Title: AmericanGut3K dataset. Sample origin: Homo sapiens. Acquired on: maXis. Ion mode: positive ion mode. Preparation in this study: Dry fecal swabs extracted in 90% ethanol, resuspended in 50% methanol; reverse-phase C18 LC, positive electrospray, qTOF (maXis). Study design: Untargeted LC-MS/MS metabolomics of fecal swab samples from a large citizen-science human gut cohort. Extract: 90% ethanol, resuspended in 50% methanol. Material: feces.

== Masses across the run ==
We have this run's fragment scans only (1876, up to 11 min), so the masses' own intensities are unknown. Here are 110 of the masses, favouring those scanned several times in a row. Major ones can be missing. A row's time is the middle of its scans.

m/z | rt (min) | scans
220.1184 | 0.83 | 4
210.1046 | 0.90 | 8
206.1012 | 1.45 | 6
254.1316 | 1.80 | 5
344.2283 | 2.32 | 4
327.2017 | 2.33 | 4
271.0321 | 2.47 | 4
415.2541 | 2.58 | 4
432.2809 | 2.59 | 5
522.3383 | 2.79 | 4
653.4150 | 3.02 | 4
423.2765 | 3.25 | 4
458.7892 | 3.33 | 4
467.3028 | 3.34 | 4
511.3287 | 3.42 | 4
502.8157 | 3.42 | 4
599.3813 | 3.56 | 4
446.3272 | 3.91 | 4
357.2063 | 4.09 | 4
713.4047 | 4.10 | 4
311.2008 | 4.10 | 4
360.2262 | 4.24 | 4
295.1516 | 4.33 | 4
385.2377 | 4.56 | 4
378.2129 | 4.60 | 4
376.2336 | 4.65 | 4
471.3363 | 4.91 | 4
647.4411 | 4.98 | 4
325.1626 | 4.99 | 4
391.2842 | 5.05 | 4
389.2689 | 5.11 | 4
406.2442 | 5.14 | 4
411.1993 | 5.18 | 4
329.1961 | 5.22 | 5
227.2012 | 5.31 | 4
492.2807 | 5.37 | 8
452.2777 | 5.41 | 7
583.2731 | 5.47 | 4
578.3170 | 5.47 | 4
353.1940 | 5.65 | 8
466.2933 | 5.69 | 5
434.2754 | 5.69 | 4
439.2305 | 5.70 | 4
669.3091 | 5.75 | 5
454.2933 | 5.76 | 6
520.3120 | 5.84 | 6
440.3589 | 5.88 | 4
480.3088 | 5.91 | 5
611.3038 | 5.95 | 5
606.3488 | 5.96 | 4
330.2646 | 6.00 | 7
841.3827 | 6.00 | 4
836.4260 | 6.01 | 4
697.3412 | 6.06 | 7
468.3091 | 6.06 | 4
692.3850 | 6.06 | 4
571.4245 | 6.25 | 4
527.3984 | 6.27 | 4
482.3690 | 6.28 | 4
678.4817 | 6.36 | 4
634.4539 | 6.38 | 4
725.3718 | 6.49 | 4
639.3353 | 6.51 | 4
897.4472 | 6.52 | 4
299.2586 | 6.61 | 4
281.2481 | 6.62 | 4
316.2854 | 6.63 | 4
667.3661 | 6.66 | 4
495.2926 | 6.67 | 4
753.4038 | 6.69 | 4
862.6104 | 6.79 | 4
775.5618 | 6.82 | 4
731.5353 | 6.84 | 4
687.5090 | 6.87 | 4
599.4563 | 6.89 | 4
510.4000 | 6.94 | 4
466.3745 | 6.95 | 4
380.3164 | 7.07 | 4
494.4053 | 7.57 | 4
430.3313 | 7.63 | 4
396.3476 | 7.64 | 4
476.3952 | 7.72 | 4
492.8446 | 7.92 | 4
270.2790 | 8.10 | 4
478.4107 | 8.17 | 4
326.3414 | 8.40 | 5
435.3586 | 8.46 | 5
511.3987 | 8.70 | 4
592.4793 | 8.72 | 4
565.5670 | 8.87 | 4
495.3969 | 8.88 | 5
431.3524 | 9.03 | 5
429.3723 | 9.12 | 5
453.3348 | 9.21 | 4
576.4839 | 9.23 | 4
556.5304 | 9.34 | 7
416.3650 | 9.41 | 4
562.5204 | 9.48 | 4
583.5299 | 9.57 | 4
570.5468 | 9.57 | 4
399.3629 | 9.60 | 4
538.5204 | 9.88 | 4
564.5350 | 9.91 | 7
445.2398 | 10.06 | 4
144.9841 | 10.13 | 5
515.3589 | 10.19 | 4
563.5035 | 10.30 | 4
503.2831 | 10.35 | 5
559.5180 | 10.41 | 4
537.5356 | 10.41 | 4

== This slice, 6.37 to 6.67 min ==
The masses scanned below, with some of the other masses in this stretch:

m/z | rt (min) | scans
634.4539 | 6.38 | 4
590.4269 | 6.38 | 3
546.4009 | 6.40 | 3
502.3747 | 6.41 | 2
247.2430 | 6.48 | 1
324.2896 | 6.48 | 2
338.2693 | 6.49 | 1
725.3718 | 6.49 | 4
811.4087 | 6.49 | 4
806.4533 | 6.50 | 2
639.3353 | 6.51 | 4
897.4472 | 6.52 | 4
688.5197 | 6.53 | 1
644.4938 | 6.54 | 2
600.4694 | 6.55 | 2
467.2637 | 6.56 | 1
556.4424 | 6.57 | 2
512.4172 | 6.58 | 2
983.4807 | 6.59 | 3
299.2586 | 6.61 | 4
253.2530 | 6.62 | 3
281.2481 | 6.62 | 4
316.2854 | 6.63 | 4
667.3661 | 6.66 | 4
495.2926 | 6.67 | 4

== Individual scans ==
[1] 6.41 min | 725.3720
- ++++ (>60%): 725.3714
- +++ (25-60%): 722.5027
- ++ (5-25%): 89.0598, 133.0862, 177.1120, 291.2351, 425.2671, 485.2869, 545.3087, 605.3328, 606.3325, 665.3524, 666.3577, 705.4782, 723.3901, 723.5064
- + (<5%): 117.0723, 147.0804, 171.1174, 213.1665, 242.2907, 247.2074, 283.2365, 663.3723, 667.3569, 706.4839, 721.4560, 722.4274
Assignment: Tentative composition C35H58NaO14+. A better scan would help confirm this.

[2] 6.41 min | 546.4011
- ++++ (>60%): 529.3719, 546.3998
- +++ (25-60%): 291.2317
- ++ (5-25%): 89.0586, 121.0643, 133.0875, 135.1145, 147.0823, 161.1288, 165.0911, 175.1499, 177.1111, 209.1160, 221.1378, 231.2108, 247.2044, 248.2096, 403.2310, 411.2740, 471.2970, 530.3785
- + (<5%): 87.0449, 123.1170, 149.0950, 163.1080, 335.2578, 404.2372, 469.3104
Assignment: Likely formula C29H52O8 ([M+NH4]+, ion C29H56NO8+).
Possible structures for C29H52O8 [M+NH4]+ (probability): 0.21 CCCCCCC(C)(C)c1ccc(OCCOCCOCCOCCOCCOCCOCCO)cc1; 0.12 CCCCCCCCCc1ccc(OCCOCCOCCOCCOCCOCCOCCO)cc1; 0.67 not listed
Assigned peaks: 546.3998: C29H56NO8+ precursor; 529.3719: C29H53O8+ (loss of NH3); 403.2310: C20H35O8+; 291.2317: C19H31O2+; 247.2044: C17H27O+; 231.2108: C17H27+; 209.1160: C12H17O3+; 165.0911: C10H13O2+; 123.1170: C9H15+; 121.0643: C8H9O+; 87.0449: C4H7O2+

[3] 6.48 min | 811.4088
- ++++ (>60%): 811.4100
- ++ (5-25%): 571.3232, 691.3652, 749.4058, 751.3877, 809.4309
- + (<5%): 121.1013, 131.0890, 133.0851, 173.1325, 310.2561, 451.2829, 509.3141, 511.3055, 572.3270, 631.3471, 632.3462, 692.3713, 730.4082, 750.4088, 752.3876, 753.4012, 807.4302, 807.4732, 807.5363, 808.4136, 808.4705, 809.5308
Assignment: Tentative composition C39H64NaO16+. A better scan would help confirm this.
Assigned peaks: 811.4100: C39H64NaO16+ precursor; 751.3877: C37H60NaO14+ (loss of C2H4O2); 749.4058: C38H62NaO13+ (loss of CH2O3); 692.3713: C35H57NaO12+•; 631.3471: C33H52NaO10+; 571.3232: C31H48NaO8+; 511.3055: C29H44NaO6+; 509.3141: C28H45O8+; 451.2829: C27H40NaO4+; 173.1325: C13H17+; 121.1013: C9H13+

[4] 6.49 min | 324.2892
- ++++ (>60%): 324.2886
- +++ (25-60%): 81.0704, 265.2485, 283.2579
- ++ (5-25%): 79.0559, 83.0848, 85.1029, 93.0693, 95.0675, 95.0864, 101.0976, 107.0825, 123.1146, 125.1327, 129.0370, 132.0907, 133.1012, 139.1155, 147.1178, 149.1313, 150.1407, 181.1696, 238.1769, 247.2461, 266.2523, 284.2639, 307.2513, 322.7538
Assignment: Tentative composition C20H38NO2+.

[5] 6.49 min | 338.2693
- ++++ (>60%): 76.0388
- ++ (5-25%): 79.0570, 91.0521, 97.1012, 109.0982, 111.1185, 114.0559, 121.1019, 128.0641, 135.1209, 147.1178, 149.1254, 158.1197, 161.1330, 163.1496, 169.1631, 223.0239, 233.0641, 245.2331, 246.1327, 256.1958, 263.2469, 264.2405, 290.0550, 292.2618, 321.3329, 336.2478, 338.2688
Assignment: A weak lead: FA 18:2 amide of glycine, C20H35NO3, [M+H]+.
Assigned peaks: 338.2688: C20H36NO3+ precursor; 292.2618: C19H34NO+ (loss of CH2O2); 161.1330: C12H17+; 147.1178: C11H15+; 121.1019: C9H13+; 114.0559: C5H8NO2+; 97.1012: C7H13+; 76.0388: C2H6NO2+

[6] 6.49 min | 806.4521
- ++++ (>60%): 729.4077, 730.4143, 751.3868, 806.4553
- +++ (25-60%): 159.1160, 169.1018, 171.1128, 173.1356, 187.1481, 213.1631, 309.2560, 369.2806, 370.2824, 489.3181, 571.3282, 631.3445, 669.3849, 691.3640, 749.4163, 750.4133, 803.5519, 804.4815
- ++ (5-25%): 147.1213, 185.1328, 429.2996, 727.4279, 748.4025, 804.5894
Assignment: Tentative composition C39H68NO16+. A better scan would help confirm this.
Assigned peaks: 806.4553: C39H68NO16+ precursor; 749.4163: C36H63NO15+•; 730.4143: C37H62O14+•; 729.4077: C37H61O14+ (loss of C2H7NO2); 727.4279: C38H63O13+ (loss of CH5NO3); 669.3849: C35H57O12+; 489.3181: C29H45O6+; 429.2996: C27H41O4+; 369.2806: C25H37O2+; 309.2560: C23H33+; 213.1631: C16H21+; 187.1481: C14H19+; 185.1328: C14H17+; 169.1018: C13H13+; 159.1160: C12H15+

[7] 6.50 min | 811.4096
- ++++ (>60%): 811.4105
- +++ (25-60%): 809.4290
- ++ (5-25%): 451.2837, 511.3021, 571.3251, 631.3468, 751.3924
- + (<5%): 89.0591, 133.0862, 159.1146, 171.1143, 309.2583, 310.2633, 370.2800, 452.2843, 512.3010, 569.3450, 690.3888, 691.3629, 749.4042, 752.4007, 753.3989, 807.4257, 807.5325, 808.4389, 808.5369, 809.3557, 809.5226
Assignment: Tentative composition C39H64NaO16+. A better scan would help confirm this.
Assigned peaks: 811.4105: C39H64NaO16+ precursor; 752.4007: C39H60O14+•; 749.4042: C38H62NaO13+ (loss of CH2O3); 691.3629: C35H56NaO12+; 631.3468: C33H52NaO10+; 571.3251: C31H48NaO8+; 569.3450: C32H50NaO7+; 511.3021: C29H44NaO6+; 451.2837: C27H40NaO4+; 309.2583: C23H33+; 89.0591: C4H9O2+

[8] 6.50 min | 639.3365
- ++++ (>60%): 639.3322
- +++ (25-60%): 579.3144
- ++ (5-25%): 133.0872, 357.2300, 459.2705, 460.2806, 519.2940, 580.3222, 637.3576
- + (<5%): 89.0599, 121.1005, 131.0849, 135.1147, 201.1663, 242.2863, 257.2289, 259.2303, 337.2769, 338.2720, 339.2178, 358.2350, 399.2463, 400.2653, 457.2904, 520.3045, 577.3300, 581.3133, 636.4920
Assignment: Tentative composition C31H52NaO12+. A better scan would help confirm this.
Assigned peaks: 639.3322: C31H52NaO12+ precursor; 579.3144: C29H48NaO10+ (loss of C2H4O2); 460.2806: C25H41NaO6+•; 459.2705: C25H40NaO6+; 457.2904: C26H42NaO5+; 339.2178: C19H31O5+; 131.0849: C10H11+; 121.1005: C9H13+; 89.0599: C4H9O2+

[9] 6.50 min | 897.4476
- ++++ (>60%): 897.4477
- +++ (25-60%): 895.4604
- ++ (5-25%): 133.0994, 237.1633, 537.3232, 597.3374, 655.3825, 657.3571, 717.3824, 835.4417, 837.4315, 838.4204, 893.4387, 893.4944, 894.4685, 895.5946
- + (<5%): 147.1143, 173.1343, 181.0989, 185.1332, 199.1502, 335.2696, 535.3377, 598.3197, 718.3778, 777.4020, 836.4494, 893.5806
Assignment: Tentative composition C43H70NaO18+. A better scan would help confirm this.
Assigned peaks: 897.4477: C43H70NaO18+ precursor; 837.4315: C43H65O16+; 835.4417: C42H68NaO15+ (loss of CH2O3); 717.3824: C37H58NaO12+; 657.3571: C35H54NaO10+; 655.3825: C36H56NaO9+; 597.3374: C33H50NaO8+; 537.3232: C24H50NaO11+; 535.3377: C32H48NaO5+; 237.1633: C18H21+; 185.1332: C14H17+

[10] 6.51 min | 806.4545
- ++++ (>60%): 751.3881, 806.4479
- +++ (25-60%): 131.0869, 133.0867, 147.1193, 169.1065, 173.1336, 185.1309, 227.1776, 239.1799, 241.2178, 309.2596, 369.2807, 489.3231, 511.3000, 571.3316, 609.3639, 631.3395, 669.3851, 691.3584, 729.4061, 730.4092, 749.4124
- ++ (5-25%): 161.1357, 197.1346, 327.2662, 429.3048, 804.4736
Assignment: Tentative composition C39H68NO16+. A better scan would help confirm this.
Assigned peaks: 806.4479: C39H68NO16+ precursor; 730.4092: C37H62O14+•; 729.4061: C37H61O14+ (loss of C2H7NO2); 669.3851: C35H57O12+; 609.3639: C33H53O10+; 571.3316: C26H51O13+; 489.3231: C29H45O6+; 429.3048: C30H39NO+•; 369.2807: C25H37O2+; 309.2596: C23H33+; 241.2178: C15H29O2+; 239.1799: C18H23+; 173.1336: C13H17+

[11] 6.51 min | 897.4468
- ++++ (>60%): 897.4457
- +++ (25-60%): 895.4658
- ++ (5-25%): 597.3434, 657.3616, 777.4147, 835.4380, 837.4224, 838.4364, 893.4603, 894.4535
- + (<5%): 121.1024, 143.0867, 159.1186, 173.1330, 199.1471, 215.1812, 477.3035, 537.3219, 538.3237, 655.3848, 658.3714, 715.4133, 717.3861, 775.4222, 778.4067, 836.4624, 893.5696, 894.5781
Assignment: Tentative composition C43H70NaO18+. A better scan would help confirm this.

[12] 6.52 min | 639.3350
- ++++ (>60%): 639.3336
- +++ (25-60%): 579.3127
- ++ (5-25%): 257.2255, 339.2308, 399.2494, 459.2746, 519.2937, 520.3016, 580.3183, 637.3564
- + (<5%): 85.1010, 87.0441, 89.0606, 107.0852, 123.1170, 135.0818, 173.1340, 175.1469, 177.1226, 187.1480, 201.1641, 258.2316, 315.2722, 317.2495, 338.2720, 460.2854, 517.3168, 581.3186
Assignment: Tentative composition C31H52NaO12+. A better scan would help confirm this.
Assigned peaks: 639.3336: C31H52NaO12+ precursor; 579.3127: C29H48NaO10+ (loss of C2H4O2); 459.2746: C25H40NaO6+; 399.2494: C23H36NaO4+; 317.2495: C21H33O2+; 201.1641: C15H21+; 187.1480: C14H19+; 123.1170: C9H15+; 107.0852: C8H11+; 89.0606: C4H9O2+; 87.0441: C4H7O2+; 85.1010: C6H13+

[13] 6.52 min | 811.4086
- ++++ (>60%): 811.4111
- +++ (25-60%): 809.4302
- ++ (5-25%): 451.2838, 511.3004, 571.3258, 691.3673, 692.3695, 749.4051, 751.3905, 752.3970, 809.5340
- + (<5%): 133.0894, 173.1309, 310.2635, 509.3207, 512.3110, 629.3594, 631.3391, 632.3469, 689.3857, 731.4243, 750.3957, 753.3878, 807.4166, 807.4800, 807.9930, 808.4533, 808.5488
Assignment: Tentative composition C39H64NaO16+. A better scan would help confirm this.
Assigned peaks: 811.4111: C39H64NaO16+ precursor; 749.4051: C38H62NaO13+ (loss of CH2O3); 731.4243: C37H63O14+ (loss of C2HNaO2); 571.3258: C31H48NaO8+; 511.3004: C29H44NaO6+; 509.3207: C30H46NaO5+; 451.2838: C27H40NaO4+

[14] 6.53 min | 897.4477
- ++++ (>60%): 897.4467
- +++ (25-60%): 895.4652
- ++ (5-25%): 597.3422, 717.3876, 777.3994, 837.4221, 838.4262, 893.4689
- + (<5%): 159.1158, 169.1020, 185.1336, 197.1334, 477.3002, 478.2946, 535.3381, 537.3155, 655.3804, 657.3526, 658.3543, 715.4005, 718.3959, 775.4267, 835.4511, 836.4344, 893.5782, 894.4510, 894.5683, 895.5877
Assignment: Tentative composition C43H70NaO18+. A better scan would help confirm this.

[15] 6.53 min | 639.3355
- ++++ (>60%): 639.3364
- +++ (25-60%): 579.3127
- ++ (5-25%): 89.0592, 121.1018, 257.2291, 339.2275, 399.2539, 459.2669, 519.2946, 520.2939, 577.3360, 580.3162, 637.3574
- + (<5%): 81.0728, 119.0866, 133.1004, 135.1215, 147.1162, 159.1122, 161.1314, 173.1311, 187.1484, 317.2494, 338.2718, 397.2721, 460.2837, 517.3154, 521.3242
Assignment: Tentative composition C31H52NaO12+.
Assigned peaks: 639.3364: C31H52NaO12+ precursor; 579.3127: C29H48NaO10+ (loss of C2H4O2); 577.3360: C30H50NaO9+ (loss of CH2O3); 397.2721: C24H38NaO3+; 339.2275: C21H32NaO2+; 317.2494: C21H33O2+; 187.1484: C14H19+; 147.1162: C11H15+; 121.1018: C9H13+; 119.0866: C9H11+; 89.0592: C4H9O2+

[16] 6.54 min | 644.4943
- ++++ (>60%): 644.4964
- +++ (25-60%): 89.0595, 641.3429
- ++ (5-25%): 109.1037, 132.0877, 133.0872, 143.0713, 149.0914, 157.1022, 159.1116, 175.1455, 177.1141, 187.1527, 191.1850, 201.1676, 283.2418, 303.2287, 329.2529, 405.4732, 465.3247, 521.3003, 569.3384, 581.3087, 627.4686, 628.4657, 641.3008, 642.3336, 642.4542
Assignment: Tentative composition C32H70NO11+.

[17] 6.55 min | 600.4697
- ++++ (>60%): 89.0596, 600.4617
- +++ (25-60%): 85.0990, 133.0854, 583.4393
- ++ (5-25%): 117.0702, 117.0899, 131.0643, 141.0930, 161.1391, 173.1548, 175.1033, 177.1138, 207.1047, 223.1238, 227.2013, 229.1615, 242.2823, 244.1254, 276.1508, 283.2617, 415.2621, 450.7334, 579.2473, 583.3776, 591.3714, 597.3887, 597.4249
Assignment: Fragments with one fitting formula: 173.1548 C10H21O2+, 161.1391 C6H17N4O+, 117.0702 C9H9+, 89.0596 C4H9O2+. Often a marker: 89.0596 (polyethylene glycol unit); isomers are possible. No confident formula. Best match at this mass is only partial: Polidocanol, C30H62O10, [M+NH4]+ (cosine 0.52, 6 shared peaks).

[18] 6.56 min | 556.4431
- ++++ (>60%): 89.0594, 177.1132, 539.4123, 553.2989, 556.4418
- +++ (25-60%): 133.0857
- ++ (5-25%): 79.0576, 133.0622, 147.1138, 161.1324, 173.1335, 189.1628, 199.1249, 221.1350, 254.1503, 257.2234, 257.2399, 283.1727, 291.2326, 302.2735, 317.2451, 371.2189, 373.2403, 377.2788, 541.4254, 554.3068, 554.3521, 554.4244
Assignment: Likely formula C28H58O9 ([M+NH4]+, ion C28H62NO9+).

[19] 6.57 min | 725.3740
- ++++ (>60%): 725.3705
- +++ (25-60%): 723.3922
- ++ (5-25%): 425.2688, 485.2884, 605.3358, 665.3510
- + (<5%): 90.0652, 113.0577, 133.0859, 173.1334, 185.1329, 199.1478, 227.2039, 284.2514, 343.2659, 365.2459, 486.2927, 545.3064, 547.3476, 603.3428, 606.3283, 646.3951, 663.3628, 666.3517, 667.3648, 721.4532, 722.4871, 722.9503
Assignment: Tentative composition C35H58NaO14+. A better scan would help confirm this.
Assigned peaks: 725.3705: C35H58NaO14+ precursor; 665.3510: C33H54NaO12+ (loss of C2H4O2); 663.3628: C32H55O14+ (loss of C3H3Na); 606.3283: C29H50O13+•; 605.3358: C33H49O10+; 545.3064: C29H46NaO8+; 485.2884: C27H42NaO6+; 425.2688: C25H38NaO4+; 199.1478: C15H19+; 185.1329: C14H17+; 173.1334: C13H17+; 113.0577: C4H10NaO2+

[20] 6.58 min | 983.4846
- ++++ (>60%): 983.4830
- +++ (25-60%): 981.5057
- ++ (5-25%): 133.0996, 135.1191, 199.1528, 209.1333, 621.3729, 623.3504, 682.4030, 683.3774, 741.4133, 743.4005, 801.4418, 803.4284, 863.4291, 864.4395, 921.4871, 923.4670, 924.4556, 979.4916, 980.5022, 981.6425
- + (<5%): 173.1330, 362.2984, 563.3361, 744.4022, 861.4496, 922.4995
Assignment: Tentative composition C47H76NaO20+. A better scan would help confirm this.
Assigned peaks: 983.4830: C47H76NaO20+ precursor; 921.4871: C46H74NaO17+ (loss of CH2O3); 864.4395: C41H68O19+•; 741.4133: C31H65O19+; 683.3774: C37H56NaO10+; 682.4030: C38H59NaO9+•; 623.3504: C26H55O16+; 563.3361: C33H48NaO6+; 209.1333: C16H17+; 173.1330: C13H17+

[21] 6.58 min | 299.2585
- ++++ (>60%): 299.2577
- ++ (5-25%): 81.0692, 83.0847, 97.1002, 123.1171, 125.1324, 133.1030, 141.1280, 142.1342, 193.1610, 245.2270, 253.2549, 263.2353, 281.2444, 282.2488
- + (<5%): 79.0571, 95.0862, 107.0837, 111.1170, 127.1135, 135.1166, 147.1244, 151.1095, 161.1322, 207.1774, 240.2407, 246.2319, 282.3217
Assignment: The ion is C18H35O3+. A better scan would help confirm this.

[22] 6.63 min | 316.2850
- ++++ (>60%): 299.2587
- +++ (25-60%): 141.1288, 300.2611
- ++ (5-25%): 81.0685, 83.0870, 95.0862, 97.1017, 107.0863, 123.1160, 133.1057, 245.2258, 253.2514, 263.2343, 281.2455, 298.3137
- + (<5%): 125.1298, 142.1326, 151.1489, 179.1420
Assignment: Tentative composition C18H38NO3+. This ion alone may not settle the call.
Assigned peaks: 299.2587: C18H35O3+ (loss of NH3); 253.2514: C17H33O+ (loss of CH5NO2); 245.2258: C18H29+; 151.1489: C11H19+; 123.1160: C9H15+; 107.0863: C8H11+; 97.1017: C7H13+; 95.0862: C7H11+

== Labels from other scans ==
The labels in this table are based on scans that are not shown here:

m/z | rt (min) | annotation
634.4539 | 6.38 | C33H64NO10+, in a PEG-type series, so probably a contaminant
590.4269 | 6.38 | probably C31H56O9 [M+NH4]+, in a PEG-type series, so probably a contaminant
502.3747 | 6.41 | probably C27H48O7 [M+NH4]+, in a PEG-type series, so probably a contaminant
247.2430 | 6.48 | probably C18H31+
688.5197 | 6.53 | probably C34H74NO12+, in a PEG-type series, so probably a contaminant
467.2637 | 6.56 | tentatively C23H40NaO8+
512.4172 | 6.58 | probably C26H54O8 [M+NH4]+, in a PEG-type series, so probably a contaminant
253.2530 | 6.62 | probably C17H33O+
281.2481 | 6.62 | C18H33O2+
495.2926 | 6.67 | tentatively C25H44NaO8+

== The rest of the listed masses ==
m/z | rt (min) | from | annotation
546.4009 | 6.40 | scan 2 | probably C29H52O8 [M+NH4]+, in a PEG-type series, so probably a contaminant
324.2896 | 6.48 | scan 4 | tentatively C20H38NO2+
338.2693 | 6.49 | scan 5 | tentatively FA 18:2 amide of glycine, C20H35NO3 [M+H]+
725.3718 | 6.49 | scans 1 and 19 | tentatively C35H58NaO14+
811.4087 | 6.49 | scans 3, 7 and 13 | tentatively C39H64NaO16+
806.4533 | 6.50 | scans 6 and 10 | tentatively C39H68NO16+
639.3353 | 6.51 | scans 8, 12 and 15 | tentatively C31H52NaO12+
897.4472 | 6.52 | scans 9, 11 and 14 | tentatively C43H70NaO18+
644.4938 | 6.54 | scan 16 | tentatively C32H70NO11+, in a PEG-type series, so probably a contaminant
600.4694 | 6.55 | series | probably a PEG-type polymer or detergent, in a series 44.026 Da apart in neutral mass
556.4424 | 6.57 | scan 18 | probably C28H58O9 [M+NH4]+, in a PEG-type series, so probably a contaminant
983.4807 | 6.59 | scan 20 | tentatively C47H76NaO20+
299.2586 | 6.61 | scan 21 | probably C18H35O3+
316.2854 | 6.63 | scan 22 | tentatively C18H38NO3+
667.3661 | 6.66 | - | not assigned